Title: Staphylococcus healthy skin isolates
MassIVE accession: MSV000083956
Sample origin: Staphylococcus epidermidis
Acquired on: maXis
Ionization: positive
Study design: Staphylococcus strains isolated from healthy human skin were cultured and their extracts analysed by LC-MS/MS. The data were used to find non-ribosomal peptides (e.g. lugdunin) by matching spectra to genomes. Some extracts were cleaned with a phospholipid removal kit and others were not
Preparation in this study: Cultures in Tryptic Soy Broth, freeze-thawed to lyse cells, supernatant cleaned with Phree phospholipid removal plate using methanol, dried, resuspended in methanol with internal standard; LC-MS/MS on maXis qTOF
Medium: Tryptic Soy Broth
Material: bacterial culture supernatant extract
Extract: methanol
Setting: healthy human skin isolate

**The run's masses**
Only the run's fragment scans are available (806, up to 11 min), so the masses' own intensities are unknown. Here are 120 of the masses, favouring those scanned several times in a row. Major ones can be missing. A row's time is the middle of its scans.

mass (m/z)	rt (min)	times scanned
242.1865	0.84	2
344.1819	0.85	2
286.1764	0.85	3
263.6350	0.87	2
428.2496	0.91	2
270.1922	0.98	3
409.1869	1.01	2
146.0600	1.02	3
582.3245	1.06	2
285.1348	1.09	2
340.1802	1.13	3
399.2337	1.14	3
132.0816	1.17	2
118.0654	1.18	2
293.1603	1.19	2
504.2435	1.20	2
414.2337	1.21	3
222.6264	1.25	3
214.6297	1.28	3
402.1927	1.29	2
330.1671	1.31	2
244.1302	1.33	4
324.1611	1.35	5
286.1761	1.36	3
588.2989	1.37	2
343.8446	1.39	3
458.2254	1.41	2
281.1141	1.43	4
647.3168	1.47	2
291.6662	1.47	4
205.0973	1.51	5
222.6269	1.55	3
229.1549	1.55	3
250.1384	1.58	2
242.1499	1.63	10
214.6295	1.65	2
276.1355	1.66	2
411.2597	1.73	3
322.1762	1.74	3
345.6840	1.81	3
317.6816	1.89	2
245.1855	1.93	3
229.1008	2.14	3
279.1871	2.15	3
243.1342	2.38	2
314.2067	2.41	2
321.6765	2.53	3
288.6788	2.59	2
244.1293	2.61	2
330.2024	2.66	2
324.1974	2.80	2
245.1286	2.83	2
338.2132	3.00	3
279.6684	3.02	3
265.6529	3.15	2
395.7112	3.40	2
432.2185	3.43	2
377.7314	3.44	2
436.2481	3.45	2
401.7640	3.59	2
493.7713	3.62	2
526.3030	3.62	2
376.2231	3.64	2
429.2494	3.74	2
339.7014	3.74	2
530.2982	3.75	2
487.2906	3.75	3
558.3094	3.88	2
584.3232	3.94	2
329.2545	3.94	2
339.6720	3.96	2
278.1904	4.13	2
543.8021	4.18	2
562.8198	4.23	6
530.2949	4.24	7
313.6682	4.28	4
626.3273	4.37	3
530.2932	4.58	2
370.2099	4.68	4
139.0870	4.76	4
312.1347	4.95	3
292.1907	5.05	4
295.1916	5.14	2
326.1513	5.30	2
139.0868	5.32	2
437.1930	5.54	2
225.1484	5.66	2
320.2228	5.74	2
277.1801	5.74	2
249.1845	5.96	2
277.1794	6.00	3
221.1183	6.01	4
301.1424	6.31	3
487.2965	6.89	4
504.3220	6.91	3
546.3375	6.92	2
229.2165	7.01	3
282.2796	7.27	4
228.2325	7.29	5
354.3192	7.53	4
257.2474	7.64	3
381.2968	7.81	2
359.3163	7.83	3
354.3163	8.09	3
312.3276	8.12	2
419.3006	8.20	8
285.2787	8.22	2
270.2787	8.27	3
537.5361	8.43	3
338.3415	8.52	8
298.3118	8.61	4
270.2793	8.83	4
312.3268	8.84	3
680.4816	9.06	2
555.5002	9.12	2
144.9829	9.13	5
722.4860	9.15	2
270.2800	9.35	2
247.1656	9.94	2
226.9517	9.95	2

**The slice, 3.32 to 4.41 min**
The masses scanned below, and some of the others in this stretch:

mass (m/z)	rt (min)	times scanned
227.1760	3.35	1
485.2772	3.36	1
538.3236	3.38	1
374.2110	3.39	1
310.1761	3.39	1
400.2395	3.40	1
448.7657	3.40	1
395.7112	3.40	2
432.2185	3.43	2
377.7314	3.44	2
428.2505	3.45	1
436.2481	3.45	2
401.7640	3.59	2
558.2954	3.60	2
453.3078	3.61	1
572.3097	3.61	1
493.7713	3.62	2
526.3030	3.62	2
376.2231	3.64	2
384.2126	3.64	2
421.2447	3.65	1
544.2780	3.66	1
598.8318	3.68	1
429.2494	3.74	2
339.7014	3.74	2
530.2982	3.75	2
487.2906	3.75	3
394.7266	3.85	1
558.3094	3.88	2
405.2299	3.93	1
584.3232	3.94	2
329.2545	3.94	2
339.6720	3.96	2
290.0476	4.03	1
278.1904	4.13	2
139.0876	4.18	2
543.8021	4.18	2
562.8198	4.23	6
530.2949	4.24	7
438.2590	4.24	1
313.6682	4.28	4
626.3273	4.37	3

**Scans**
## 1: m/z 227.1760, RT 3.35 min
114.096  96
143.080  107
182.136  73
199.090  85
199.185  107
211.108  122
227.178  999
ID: Tentative composition C12H23N2O2+. A better scan would help confirm this.

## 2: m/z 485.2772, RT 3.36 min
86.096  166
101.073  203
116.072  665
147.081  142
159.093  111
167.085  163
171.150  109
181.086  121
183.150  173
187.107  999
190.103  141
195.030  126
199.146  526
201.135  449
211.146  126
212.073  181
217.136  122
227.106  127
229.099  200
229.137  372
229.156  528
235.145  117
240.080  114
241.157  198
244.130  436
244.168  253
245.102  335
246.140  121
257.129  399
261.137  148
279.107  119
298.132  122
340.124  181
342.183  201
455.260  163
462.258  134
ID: Tentative composition C26H37N4O5+. A better scan would help confirm this.
Peaks: 86.096 C5H12N+; 147.081 C10H11O+; 159.093 C10H11N2+; 167.085 C13H11+; 171.150 C9H19N2O+; 181.086 C10H13O3+; 183.150 C10H19N2O+; 187.107 C8H15N2O3+; 201.135 C8H17N4O2+; 227.106 C15H15O2+; 240.080 C18H10N+; 244.130 C10H18N3O4+; 244.168 C16H22NO+; 245.102 C12H13N4O2+; 257.129 C15H17N2O2+; 279.107 C12H15N4O4+; 455.260 C25H35N4O4+ (loss of CH2O)

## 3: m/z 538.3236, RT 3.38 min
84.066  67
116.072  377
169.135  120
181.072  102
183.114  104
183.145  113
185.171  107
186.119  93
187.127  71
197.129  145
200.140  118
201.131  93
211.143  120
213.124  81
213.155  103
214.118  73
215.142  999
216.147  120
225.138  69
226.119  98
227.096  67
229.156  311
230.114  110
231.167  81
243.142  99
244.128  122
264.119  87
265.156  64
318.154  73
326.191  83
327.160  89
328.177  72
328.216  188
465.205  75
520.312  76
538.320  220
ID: By mass alone: 169.135 C9H17N2O+, 116.072 C5H10NO2+. No confident formula. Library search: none.

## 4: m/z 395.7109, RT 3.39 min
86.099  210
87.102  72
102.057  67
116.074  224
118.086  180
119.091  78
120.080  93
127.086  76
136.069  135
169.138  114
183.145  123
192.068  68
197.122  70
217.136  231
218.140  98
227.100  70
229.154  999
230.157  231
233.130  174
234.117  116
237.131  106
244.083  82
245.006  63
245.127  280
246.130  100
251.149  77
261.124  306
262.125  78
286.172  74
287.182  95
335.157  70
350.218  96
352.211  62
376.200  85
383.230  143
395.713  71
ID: By mass alone: 118.086 C5H12NO2+, 102.057 C4H8NO2+. No confident formula. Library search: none.

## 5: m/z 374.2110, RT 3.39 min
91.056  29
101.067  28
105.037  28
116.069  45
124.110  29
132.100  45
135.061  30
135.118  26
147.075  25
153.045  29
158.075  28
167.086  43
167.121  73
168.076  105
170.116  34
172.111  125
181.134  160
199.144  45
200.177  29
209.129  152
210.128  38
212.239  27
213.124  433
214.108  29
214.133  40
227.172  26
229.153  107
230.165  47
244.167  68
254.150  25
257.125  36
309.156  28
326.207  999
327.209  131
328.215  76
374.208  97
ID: Precursor loses CH4S to 326.207. Formula candidates: C17H32N3O4S+ 0.08. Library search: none.

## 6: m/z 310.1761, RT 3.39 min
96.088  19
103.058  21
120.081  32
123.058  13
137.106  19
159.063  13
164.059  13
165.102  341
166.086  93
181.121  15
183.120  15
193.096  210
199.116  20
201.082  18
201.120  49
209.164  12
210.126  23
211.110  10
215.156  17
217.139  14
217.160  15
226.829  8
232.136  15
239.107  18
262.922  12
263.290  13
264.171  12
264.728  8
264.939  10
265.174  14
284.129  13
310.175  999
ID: Tentative composition C15H24N3O4+.
Peaks: 120.081 C8H10N+ (loss of C7H14N2O4); 137.106 C8H13N2+ (loss of C7H11NO4); 165.102 C9H13N2O+ (loss of C6H11NO3); 166.086 C9H12NO2+ (loss of C6H12N2O2); 181.121 C11H17O2+ (loss of C4H7N3O2); 193.096 C10H13N2O2+ (loss of C5H11NO2); 215.156 C14H19N2+ (loss of CH5NO4); 310.175 C15H24N3O4+ precursor

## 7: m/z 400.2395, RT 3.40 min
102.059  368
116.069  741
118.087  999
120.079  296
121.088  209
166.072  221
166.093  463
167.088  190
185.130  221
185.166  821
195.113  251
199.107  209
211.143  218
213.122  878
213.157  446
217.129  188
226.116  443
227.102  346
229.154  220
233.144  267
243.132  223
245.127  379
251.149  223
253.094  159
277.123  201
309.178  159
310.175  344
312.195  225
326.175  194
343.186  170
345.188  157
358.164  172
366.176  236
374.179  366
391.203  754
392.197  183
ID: Precursor loses C3H9NO2 to 309.178. By mass alone: 118.087 C5H12NO2+, 116.069 C5H10NO2+. No confident formula. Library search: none.

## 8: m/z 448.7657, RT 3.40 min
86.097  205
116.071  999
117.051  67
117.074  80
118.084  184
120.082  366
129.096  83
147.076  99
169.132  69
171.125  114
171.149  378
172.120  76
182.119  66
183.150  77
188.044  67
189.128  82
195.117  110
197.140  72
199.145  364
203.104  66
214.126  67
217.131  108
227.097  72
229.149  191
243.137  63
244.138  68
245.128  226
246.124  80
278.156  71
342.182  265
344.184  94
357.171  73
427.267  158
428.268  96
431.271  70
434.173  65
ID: By mass alone: 118.084 C5H12NO2+, 116.071 C5H10NO2+, 86.097 C5H12N+. Possible markers: 86.097 (leucine or isoleucine immonium). No confident formula. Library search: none.

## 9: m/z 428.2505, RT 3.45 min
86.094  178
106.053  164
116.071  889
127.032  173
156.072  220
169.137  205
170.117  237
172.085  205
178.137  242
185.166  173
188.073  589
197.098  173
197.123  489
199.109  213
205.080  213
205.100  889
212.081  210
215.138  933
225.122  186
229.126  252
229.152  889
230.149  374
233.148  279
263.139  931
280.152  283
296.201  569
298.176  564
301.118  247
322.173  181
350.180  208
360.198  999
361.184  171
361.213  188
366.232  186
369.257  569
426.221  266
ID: By mass alone: 116.071 C5H10NO2+. No confident formula. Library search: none.

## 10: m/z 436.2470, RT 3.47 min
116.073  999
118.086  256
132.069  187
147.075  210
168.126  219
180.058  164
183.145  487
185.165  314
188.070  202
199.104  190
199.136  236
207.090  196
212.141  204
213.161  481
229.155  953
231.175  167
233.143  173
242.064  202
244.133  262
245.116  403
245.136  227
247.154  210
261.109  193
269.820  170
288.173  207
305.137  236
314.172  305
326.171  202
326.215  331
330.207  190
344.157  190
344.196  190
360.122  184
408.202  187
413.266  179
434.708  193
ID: By mass alone: 147.075 C5H11N2O3+, 118.086 C5H12NO2+. No confident formula. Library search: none.

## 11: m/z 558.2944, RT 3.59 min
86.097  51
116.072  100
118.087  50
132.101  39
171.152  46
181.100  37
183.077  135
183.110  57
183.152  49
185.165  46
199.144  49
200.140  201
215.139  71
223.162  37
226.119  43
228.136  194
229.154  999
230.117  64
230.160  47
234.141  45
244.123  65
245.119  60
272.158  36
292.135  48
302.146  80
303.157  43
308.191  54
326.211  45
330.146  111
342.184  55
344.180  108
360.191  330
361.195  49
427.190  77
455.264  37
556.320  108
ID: C28H40N5O7+; most likely C28H39N5O7 as [M+H]+. No structure assigned.
Possible structures for C28H39N5O7 [M+H]+ (probability): CCC(C)C(NC(=O)C1CCCN1C(=O)C(Cc1ccccc1)NC(=O)C(C)NC(=O)C1CCC(=O)N1)C(=O)O (in silico) 0.10; CC(C)CC(NC(=O)C1CCCN1C(=O)C(Cc1ccccc1)NC(=O)C(C)NC(=O)C1CCC(=O)N1)C(=O)O (in silico) 0.05; not listed 0.85
Peaks: 86.097 C5H12N+; 116.072 C5H10NO2+; 118.087 C5H12NO2+; 183.077 C8H11N2O3+; 183.110 C4H15N4O4+; 185.165 C10H21N2O+; 199.144 C10H19N2O2+; 200.140 C9H18N3O2+; 215.139 C10H19N2O3+; 226.119 C10H16N3O3+; 229.154 C11H21N2O3+; 230.117 C14H16NO2+; 244.123 C5H18N5O6+; 245.119 C15H17O3+; 292.135 C19H18NO2+; 308.191 C11H26N5O5+; 330.146 C17H20N3O4+; 342.184 C19H24N3O3+; 344.180 C15H26N3O6+

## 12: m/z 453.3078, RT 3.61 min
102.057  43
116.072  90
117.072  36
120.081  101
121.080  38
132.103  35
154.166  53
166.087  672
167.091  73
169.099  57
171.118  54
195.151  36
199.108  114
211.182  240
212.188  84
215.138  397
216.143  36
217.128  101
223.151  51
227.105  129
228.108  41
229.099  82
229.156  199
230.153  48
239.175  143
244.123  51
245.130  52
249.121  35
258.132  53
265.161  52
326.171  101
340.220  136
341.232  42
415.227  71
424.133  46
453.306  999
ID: By mass alone: 132.103 C6H14NO2+, 116.072 C5H10NO2+. No confident formula. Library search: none.

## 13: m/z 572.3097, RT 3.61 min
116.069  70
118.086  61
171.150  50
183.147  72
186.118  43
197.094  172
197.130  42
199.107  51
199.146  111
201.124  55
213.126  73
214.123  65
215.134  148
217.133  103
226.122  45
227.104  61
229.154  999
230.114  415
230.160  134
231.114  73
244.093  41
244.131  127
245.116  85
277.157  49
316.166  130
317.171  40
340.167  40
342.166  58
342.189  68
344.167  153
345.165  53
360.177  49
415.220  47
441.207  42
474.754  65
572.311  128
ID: By mass alone: 118.086 C5H12NO2+, 116.069 C5H10NO2+. No confident formula. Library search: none.

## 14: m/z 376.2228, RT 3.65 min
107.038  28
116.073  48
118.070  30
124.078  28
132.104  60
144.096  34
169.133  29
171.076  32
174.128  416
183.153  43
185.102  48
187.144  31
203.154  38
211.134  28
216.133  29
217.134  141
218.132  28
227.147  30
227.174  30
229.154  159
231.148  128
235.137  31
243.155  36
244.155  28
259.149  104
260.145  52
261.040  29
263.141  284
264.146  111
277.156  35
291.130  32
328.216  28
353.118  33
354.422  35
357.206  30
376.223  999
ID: Tentative composition C20H30N3O4+. Class: Carboxylic acids and derivatives. A better scan would help confirm this.
Peaks: 169.133 C9H17N2O+; 171.076 C7H11N2O3+; 174.128 C12H16N+; 187.144 C9H19N2O2+ (loss of C11H11NO2); 203.154 C13H19N2+ (loss of C7H11NO4); 211.134 C12H19O3+ (loss of C8H11N3O); 216.133 C9H18N3O3+ (loss of C11H12O); 217.134 C13H17N2O+ (loss of C7H13NO3); 227.174 C12H23N2O2+ (loss of C8H7NO2); 229.154 C11H21N2O3+ (loss of C9H9NO); 231.148 C14H19N2O+ (loss of C6H11NO3); 244.155 C12H22NO4+ (loss of C8H8N2); 260.145 C19H18N+; 277.156 C15H21N2O3+ (loss of C5H9NO); 376.223 C20H30N3O4+ precursor

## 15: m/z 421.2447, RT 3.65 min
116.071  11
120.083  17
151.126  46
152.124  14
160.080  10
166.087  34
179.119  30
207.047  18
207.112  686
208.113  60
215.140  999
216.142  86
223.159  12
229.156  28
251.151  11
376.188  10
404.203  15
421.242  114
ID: C21H33N4O5+; most likely C21H32N4O5 as [M+H]+. No structure assigned. Class: Carboxylic acids and derivatives.
Peaks: 207.112 C11H15N2O2+; 215.140 C10H19N2O3+; 421.242 C21H33N4O5+ precursor

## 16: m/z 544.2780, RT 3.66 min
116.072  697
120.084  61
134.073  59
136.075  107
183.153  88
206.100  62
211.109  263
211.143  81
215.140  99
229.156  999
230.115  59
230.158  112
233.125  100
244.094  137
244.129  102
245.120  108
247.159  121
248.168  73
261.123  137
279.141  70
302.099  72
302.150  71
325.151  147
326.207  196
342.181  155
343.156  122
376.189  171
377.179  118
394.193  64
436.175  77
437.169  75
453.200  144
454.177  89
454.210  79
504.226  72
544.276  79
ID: By mass alone: 116.072 C5H10NO2+. No confident formula. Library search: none.

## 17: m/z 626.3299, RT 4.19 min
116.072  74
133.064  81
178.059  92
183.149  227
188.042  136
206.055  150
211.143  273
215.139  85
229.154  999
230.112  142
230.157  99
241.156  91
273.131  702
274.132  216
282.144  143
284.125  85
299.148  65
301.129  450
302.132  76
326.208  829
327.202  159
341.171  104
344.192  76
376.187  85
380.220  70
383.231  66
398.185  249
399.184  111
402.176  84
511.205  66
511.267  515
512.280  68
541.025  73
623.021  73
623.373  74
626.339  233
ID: C31H44N7O7+; most likely C31H43N7O7 as [M+H]+. No structure assigned. Class: Carboxylic acids and derivatives. A better scan would help confirm this.
Peaks: 116.072 C5H10NO2+; 133.064 C9H9O+; 183.149 C10H19N2O+; 206.055 C9H8N3O3+; 211.143 C11H19N2O2+; 215.139 C10H19N2O3+; 229.154 C11H21N2O3+; 327.202 C15H27N4O4+; 398.185 C20H24N5O4+

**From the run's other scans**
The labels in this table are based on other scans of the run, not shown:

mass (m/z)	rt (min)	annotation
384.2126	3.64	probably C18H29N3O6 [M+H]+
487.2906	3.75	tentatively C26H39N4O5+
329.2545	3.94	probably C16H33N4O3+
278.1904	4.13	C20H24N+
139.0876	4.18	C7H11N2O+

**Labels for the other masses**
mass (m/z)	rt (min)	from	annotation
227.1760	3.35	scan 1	tentatively C12H23N2O2+
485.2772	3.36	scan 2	tentatively C26H37N4O5+
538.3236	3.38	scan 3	unknown
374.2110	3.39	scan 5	unknown
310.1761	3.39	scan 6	tentatively C15H24N3O4+
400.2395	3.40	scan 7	unknown
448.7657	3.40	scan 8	unknown
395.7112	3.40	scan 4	unknown
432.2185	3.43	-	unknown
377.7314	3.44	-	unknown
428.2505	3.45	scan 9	unknown
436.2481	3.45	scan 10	unknown
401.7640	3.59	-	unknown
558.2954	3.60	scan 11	probably C28H39N5O7 [M+H]+
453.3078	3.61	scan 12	unknown
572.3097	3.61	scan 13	unknown
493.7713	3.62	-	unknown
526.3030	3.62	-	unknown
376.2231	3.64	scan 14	tentatively C20H30N3O4+
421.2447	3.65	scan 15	probably C21H32N4O5 [M+H]+
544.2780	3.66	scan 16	unknown
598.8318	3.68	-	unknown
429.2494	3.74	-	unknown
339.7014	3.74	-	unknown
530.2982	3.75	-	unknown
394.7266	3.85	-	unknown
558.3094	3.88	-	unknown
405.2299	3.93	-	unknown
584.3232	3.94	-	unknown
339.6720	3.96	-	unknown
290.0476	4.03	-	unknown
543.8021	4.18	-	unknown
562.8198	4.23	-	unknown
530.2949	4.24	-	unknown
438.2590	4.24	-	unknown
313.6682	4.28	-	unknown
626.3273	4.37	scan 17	probably C31H43N7O7 [M+H]+